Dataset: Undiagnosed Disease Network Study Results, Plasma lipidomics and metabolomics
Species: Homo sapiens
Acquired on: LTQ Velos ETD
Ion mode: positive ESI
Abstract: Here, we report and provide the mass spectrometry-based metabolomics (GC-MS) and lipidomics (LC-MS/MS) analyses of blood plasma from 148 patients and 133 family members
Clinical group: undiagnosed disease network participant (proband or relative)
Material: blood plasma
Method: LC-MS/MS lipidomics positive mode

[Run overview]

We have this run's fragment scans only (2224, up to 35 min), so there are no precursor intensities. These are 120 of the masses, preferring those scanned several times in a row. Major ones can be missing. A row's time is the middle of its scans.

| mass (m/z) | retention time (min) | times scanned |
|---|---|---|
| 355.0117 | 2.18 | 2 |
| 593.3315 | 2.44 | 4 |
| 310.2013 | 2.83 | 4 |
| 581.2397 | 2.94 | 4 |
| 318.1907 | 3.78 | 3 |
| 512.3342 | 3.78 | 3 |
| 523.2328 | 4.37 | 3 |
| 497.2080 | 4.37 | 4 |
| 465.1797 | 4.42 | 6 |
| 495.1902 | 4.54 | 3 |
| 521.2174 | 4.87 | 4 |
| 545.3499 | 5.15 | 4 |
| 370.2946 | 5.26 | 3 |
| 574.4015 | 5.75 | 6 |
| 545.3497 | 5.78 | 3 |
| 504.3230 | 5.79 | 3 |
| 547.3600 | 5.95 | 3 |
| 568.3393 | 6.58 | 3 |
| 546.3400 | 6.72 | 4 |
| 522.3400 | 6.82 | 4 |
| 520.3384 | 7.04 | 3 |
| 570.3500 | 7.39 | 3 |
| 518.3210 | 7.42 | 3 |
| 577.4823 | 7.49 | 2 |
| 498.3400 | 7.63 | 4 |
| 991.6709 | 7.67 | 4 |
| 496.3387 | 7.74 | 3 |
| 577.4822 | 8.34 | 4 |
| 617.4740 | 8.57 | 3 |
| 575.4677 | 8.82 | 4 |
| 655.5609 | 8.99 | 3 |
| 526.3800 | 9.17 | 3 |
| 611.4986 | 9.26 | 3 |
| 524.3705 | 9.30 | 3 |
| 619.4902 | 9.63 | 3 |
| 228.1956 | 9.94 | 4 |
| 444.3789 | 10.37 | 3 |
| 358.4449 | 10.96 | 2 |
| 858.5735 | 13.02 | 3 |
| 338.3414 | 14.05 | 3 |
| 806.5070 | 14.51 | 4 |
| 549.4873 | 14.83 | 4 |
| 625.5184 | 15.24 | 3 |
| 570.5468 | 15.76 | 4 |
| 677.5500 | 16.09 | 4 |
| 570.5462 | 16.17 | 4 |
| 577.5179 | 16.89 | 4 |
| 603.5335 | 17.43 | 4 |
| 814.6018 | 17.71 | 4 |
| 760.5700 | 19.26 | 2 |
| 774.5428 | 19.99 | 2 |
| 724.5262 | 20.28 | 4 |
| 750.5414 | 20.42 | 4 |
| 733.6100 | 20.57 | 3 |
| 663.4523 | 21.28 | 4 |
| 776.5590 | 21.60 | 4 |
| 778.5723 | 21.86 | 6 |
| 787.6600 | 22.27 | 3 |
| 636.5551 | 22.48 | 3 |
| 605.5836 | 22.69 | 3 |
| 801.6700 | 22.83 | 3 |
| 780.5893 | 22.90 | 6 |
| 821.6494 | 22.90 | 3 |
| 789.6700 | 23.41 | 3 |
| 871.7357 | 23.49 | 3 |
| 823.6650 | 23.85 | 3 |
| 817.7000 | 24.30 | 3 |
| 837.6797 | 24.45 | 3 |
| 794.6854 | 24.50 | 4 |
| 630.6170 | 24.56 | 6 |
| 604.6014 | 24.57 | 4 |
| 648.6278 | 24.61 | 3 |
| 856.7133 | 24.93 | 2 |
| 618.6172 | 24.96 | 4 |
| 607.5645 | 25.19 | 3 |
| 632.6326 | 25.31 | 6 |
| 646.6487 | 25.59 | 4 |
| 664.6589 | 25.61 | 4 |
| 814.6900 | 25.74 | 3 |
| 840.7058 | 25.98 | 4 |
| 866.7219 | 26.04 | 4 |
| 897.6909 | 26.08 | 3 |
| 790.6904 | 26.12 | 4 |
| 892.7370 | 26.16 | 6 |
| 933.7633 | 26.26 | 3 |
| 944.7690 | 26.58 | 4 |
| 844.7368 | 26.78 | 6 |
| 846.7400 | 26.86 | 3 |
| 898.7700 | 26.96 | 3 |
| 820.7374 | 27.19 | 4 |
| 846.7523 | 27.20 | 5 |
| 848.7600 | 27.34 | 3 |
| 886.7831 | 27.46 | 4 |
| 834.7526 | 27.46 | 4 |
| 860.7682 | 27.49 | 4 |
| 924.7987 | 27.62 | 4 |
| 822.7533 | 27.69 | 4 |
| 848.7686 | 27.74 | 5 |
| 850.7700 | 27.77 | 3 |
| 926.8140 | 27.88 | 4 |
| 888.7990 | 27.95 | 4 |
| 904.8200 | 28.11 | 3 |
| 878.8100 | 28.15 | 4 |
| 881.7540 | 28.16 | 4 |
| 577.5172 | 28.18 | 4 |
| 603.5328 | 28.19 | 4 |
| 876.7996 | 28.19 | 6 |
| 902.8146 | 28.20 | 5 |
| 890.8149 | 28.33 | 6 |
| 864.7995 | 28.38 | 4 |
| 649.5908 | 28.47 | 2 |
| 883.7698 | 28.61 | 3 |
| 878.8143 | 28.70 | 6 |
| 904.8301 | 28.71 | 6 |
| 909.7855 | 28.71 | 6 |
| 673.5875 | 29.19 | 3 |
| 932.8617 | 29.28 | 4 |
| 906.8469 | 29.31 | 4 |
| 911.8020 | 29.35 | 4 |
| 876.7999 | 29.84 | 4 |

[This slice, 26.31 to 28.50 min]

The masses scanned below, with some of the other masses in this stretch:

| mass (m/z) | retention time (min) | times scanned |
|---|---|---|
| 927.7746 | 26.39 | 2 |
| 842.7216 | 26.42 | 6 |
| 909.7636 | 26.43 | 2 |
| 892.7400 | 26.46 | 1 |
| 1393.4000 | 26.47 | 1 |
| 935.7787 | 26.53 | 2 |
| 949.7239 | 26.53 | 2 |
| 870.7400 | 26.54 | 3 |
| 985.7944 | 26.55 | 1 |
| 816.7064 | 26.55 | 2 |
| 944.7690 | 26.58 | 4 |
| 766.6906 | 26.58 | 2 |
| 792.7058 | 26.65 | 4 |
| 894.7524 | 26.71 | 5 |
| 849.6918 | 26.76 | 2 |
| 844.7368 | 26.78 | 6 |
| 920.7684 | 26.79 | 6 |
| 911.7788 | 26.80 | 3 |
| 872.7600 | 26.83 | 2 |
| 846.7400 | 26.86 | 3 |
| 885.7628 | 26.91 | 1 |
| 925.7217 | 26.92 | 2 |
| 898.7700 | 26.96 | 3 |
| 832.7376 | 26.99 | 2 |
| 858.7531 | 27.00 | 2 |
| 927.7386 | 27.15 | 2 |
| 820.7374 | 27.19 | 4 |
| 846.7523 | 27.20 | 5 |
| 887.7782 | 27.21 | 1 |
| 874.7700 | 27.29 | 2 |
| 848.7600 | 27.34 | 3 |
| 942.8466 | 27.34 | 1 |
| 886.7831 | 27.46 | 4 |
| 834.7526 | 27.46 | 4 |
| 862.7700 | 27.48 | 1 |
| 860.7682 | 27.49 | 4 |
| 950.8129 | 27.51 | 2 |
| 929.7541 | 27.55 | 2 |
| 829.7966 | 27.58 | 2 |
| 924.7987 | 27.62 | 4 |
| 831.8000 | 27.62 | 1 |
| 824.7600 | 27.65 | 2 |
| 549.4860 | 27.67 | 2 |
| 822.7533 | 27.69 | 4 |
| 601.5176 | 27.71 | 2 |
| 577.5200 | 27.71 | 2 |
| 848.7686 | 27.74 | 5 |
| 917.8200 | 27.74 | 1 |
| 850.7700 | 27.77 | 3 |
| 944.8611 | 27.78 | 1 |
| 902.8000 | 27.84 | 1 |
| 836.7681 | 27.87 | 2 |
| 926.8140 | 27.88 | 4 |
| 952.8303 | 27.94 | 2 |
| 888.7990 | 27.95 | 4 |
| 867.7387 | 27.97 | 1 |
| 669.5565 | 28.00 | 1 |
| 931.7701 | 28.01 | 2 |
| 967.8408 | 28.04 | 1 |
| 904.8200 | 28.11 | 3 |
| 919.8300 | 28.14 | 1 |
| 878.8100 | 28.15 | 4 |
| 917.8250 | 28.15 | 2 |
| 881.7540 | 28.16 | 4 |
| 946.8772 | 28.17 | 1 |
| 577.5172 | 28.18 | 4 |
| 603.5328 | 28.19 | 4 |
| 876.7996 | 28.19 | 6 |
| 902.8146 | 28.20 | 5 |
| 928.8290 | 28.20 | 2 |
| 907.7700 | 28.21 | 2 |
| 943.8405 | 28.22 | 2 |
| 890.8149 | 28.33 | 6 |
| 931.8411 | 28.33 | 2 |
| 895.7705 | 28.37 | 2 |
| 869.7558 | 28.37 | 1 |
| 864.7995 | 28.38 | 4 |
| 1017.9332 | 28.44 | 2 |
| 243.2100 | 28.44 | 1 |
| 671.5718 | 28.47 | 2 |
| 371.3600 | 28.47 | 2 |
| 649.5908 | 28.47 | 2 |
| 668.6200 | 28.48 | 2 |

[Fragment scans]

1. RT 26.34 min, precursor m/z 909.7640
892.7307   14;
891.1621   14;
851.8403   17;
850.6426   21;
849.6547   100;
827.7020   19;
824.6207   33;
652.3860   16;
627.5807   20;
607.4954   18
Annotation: Tentative composition C57H101N2O6+. This ion alone may not settle the call.

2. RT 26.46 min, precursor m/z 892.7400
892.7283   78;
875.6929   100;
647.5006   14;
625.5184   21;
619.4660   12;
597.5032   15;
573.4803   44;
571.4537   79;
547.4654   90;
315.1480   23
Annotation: Tentative composition C57H98NO6+. A better scan would help confirm this.

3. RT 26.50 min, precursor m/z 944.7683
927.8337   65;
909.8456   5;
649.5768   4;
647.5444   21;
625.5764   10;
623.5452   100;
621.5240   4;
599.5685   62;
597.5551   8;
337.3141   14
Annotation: Tentative composition C61H102NO6+.

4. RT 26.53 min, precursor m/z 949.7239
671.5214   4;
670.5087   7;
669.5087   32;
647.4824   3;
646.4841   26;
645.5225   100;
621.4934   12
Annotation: Tentative composition C61H98NaO6+.

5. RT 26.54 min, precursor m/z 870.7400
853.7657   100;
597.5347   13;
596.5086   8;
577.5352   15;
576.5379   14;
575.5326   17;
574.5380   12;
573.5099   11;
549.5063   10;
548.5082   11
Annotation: Tentative composition C55H98NO6+. What was isolated is the M+2 isotope of that ion.

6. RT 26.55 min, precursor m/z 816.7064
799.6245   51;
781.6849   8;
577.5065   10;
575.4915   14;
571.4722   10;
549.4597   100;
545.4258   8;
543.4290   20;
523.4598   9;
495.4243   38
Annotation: Tentative composition C51H94NO6+. Much of the strong signal is not assigned to this ion.

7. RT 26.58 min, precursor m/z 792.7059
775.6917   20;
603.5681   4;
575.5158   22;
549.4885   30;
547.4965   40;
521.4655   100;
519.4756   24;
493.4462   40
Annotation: The ion is C49H94NO6+.

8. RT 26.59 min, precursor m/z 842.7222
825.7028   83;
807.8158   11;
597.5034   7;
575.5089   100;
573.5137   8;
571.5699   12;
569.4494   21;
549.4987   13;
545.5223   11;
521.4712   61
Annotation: The ion is C53H96NO6+.

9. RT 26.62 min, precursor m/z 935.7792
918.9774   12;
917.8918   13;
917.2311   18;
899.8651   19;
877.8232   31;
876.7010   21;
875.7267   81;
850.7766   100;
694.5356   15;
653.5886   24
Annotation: Tentative composition C59H103N2O6+. This ion alone may not settle the call.

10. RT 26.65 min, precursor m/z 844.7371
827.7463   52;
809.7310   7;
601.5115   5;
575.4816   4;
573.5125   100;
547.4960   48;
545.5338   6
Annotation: Tentative composition C53H98NO6+.

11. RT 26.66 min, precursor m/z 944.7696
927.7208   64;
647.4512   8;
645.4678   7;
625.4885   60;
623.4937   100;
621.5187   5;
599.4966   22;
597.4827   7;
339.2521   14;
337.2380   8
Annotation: The ion is C61H102NO6+. A better scan would help confirm this.

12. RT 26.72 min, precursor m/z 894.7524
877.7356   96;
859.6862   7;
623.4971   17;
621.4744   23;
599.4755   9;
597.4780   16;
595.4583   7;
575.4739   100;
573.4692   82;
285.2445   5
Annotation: The ion is C57H100NO6+.

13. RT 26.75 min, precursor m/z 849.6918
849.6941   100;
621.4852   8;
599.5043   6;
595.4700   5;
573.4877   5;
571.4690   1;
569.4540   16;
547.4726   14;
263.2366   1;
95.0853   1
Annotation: Tentative composition C53H94NaO6+.

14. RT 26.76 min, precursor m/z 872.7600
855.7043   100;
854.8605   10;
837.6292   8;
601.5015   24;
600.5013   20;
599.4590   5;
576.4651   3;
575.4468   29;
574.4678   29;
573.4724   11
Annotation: The ion is C55H100NO6+. What was isolated is the M+2 isotope of that ion.

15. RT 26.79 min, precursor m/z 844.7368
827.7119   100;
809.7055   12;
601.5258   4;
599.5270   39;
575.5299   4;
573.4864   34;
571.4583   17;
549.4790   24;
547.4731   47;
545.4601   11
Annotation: Mass differences fit NH3 to 827.7119. The ion is C53H98NO6+. Likely class: Glycerolipids. A better scan would help confirm this.

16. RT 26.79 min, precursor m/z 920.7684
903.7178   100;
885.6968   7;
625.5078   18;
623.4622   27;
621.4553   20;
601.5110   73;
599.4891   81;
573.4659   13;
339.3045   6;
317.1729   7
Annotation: Tentative composition C59H102NO6+.

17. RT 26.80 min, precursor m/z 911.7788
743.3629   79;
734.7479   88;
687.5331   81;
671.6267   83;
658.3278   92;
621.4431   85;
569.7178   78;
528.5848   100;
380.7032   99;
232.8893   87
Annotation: Tentative composition C57H103N2O6+. This ion alone may not settle the call.

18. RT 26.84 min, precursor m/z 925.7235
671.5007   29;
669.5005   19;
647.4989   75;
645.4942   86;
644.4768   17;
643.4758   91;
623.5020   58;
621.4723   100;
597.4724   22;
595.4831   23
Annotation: Tentative composition C61H97O6+. A better scan would help confirm this.

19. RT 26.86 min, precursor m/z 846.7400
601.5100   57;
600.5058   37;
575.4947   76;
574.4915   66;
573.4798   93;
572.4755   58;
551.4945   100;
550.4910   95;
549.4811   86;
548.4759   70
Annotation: No confident formula. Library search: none.

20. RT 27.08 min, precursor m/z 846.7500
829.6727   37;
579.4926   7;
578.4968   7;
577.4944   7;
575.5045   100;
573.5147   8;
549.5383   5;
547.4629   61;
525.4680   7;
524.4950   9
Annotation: Tentative composition C53H100NO6+.

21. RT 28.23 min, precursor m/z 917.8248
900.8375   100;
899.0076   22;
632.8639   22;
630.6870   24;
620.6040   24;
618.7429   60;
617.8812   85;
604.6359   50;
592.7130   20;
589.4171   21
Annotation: The ion is C57H109N2O6+. This ion alone may not settle the call.

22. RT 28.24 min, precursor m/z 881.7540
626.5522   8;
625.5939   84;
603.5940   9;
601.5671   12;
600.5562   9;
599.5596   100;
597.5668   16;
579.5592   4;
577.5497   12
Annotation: Ion C55H102NaO6+, likely [M+Na]+ of C55H102O6; structure open. Likely class: Glycerolipids. A better scan would help confirm this.

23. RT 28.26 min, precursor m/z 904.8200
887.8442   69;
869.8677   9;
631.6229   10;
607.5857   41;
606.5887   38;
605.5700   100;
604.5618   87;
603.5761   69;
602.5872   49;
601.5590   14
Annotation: Tentative composition C57H108NO6+. What was isolated is the M+2 isotope of that ion.

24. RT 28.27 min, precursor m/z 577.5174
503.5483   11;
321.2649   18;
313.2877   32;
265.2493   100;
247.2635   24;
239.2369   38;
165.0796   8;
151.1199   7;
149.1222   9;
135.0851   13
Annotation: Tentative composition C37H69O4+.

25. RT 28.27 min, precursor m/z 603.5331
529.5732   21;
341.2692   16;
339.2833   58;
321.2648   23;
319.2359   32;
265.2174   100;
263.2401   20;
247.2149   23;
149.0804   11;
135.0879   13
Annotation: Tentative composition C39H71O4+.

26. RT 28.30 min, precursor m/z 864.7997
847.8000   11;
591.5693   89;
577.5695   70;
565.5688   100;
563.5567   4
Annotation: The ion is C54H106NO6+. A better scan would help confirm this.

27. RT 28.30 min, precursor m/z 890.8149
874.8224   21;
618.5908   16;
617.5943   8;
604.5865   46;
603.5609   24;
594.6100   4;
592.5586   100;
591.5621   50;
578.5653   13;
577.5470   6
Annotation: Tentative composition C56H108NO6+.

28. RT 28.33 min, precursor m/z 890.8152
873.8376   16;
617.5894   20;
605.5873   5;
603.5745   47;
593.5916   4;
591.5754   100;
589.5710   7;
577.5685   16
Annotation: The ion is C56H108NO6+. A better scan would help confirm this.

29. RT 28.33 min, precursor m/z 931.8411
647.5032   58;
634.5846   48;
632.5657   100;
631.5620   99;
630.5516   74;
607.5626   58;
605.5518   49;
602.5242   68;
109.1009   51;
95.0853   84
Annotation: Tentative composition C58H111N2O6+. This ion alone may not settle the call.

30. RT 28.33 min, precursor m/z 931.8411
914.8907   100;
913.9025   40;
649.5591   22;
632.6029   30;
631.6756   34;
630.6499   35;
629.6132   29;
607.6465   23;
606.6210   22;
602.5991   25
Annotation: Tentative composition C58H111N2O6+. This ion alone may not settle the call.

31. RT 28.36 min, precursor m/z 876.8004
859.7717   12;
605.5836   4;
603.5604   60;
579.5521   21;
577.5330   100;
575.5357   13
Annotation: Elutes with scan 22, and together they fit one molecule, C55H102O6, as [M+Na]+ there and [M+NH4]+ here. The ion is then C55H106NO6+.

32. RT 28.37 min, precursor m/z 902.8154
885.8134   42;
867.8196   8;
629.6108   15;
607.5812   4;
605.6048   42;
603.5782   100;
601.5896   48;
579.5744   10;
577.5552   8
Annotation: The ion is C57H108NO6+.

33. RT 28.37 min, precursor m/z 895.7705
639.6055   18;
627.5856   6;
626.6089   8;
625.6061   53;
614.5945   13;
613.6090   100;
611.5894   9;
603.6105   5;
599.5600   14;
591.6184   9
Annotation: The ion is C56H104NaO6+. A better scan would help confirm this.

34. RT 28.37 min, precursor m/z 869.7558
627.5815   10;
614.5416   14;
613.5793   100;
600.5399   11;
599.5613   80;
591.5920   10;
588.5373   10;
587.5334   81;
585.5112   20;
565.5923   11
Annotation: The ion is C54H102NaO6+. A better scan would help confirm this.

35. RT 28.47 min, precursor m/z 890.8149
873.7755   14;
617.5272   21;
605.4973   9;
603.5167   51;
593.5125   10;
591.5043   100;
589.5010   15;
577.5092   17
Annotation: The ion is C56H108NO6+. Much of the strong signal is not assigned to this ion.

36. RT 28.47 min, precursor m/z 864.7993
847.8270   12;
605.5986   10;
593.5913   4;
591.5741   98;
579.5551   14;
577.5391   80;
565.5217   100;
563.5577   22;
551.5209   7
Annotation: The ion is C54H106NO6+. A better scan would help confirm this.

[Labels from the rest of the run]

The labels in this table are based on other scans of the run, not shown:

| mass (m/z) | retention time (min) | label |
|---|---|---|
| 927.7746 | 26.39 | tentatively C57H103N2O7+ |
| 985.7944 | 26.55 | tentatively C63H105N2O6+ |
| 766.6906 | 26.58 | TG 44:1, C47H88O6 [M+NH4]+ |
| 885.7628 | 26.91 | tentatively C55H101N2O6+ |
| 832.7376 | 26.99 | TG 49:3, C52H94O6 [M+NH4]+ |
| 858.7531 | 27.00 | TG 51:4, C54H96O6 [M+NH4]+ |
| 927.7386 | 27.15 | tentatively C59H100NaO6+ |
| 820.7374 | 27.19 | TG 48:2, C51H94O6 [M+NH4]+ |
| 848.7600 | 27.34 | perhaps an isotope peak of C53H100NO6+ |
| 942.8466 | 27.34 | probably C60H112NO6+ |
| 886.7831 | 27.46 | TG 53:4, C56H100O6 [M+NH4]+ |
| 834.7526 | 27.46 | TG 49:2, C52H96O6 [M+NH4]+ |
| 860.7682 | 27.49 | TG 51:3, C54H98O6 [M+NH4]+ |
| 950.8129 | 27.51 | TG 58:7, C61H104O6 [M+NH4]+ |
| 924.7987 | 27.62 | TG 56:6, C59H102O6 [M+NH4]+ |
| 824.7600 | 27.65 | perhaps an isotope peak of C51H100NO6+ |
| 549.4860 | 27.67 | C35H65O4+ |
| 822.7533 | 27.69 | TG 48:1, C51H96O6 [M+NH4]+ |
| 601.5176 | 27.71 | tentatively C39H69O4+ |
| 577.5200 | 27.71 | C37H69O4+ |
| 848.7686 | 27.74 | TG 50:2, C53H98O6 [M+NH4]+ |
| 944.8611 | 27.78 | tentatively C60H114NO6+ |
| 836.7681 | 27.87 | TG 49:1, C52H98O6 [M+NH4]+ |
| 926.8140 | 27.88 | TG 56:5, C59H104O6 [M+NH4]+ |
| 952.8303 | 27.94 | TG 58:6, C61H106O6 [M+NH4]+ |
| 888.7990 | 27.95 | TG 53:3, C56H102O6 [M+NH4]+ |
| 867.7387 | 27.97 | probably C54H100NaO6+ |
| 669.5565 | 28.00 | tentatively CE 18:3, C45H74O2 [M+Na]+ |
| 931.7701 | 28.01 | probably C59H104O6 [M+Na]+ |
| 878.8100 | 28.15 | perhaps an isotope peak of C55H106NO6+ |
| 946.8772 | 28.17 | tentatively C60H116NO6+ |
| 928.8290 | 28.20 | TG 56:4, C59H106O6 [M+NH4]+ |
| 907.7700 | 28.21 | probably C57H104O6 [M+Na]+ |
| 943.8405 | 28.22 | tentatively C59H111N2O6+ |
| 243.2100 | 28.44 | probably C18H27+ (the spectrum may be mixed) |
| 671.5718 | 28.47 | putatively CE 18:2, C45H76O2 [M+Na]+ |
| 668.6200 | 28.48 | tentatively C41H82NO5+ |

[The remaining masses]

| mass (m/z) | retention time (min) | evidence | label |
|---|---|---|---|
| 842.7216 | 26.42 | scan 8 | probably C53H96NO6+ |
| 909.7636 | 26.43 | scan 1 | tentatively C57H101N2O6+ |
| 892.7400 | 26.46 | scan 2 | tentatively C57H98NO6+ |
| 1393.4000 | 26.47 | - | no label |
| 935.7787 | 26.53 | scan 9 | tentatively C59H103N2O6+ |
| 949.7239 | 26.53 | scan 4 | tentatively C61H98NaO6+ |
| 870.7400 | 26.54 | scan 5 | perhaps an isotope peak of C55H98NO6+ |
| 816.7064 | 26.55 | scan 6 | tentatively C51H94NO6+ (the spectrum may be mixed) |
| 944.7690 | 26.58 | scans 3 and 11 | tentatively C61H102NO6+ |
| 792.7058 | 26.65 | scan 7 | probably C49H94NO6+ |
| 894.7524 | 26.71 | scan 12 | probably C57H100NO6+ |
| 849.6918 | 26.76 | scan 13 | tentatively C53H94NaO6+ |
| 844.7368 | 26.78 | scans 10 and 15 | tentatively C53H98NO6+ |
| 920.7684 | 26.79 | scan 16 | tentatively C59H102NO6+ |
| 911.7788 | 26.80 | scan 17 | tentatively C57H103N2O6+ |
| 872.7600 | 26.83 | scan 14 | perhaps an isotope peak of C55H100NO6+ |
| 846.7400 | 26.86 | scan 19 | no label |
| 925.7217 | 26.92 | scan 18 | tentatively C61H97O6+ |
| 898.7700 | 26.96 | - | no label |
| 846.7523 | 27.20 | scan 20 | tentatively C53H100NO6+ |
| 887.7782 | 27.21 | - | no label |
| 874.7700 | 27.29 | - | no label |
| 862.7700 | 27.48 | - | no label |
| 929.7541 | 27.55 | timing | probably [M+Na]+ of the molecule that gives 924.7987 (TG 56:6) |
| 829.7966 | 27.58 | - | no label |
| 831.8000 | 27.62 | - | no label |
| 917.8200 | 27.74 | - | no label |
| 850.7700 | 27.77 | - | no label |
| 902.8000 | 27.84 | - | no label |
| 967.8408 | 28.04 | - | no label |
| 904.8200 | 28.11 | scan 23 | perhaps an isotope peak of C57H108NO6+ |
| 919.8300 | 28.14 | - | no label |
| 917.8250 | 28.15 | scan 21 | probably C57H109N2O6+ |
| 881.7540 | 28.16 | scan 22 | probably C55H102O6 [M+Na]+ |
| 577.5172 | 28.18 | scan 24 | tentatively C37H69O4+ |
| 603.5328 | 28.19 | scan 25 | tentatively C39H71O4+ |
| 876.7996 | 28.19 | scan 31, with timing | probably [M+NH4]+ of the molecule that gives 881.7540 (C55H102O6) |
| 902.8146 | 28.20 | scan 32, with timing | probably [M+NH4]+ of the molecule that gives 907.7700 (C57H104O6) |
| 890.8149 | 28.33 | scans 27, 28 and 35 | tentatively C56H108NO6+ |
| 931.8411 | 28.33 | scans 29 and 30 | tentatively C58H111N2O6+ |
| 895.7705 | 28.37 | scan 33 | probably C56H104NaO6+ |
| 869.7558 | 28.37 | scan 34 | probably C54H102NaO6+ |
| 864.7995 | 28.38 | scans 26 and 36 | probably C54H106NO6+ |
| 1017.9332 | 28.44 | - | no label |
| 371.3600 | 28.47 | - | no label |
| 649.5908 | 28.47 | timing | probably [M+H]+ of the molecule that gives 671.5718 (putatively CE 18:2) |

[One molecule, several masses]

- At 27.62 min, 2 masses probably come from one molecule, TG 56:6 (C59H102O6): 924.7987 [M+NH4]+ and 929.7541 [M+Na]+.
- At 28.16 min, 2 masses probably come from one molecule, C55H102O6: 881.7540 [M+Na]+ and 876.7996 [M+NH4]+.
- At 28.21 min, 2 masses probably come from one molecule, C57H104O6: 907.7700 [M+Na]+ and 902.8146 [M+NH4]+.
- At 28.47 min, 2 masses probably come from one molecule, putatively CE 18:2 (C45H76O2): 671.5718 [M+Na]+ and 649.5908 [M+H]+.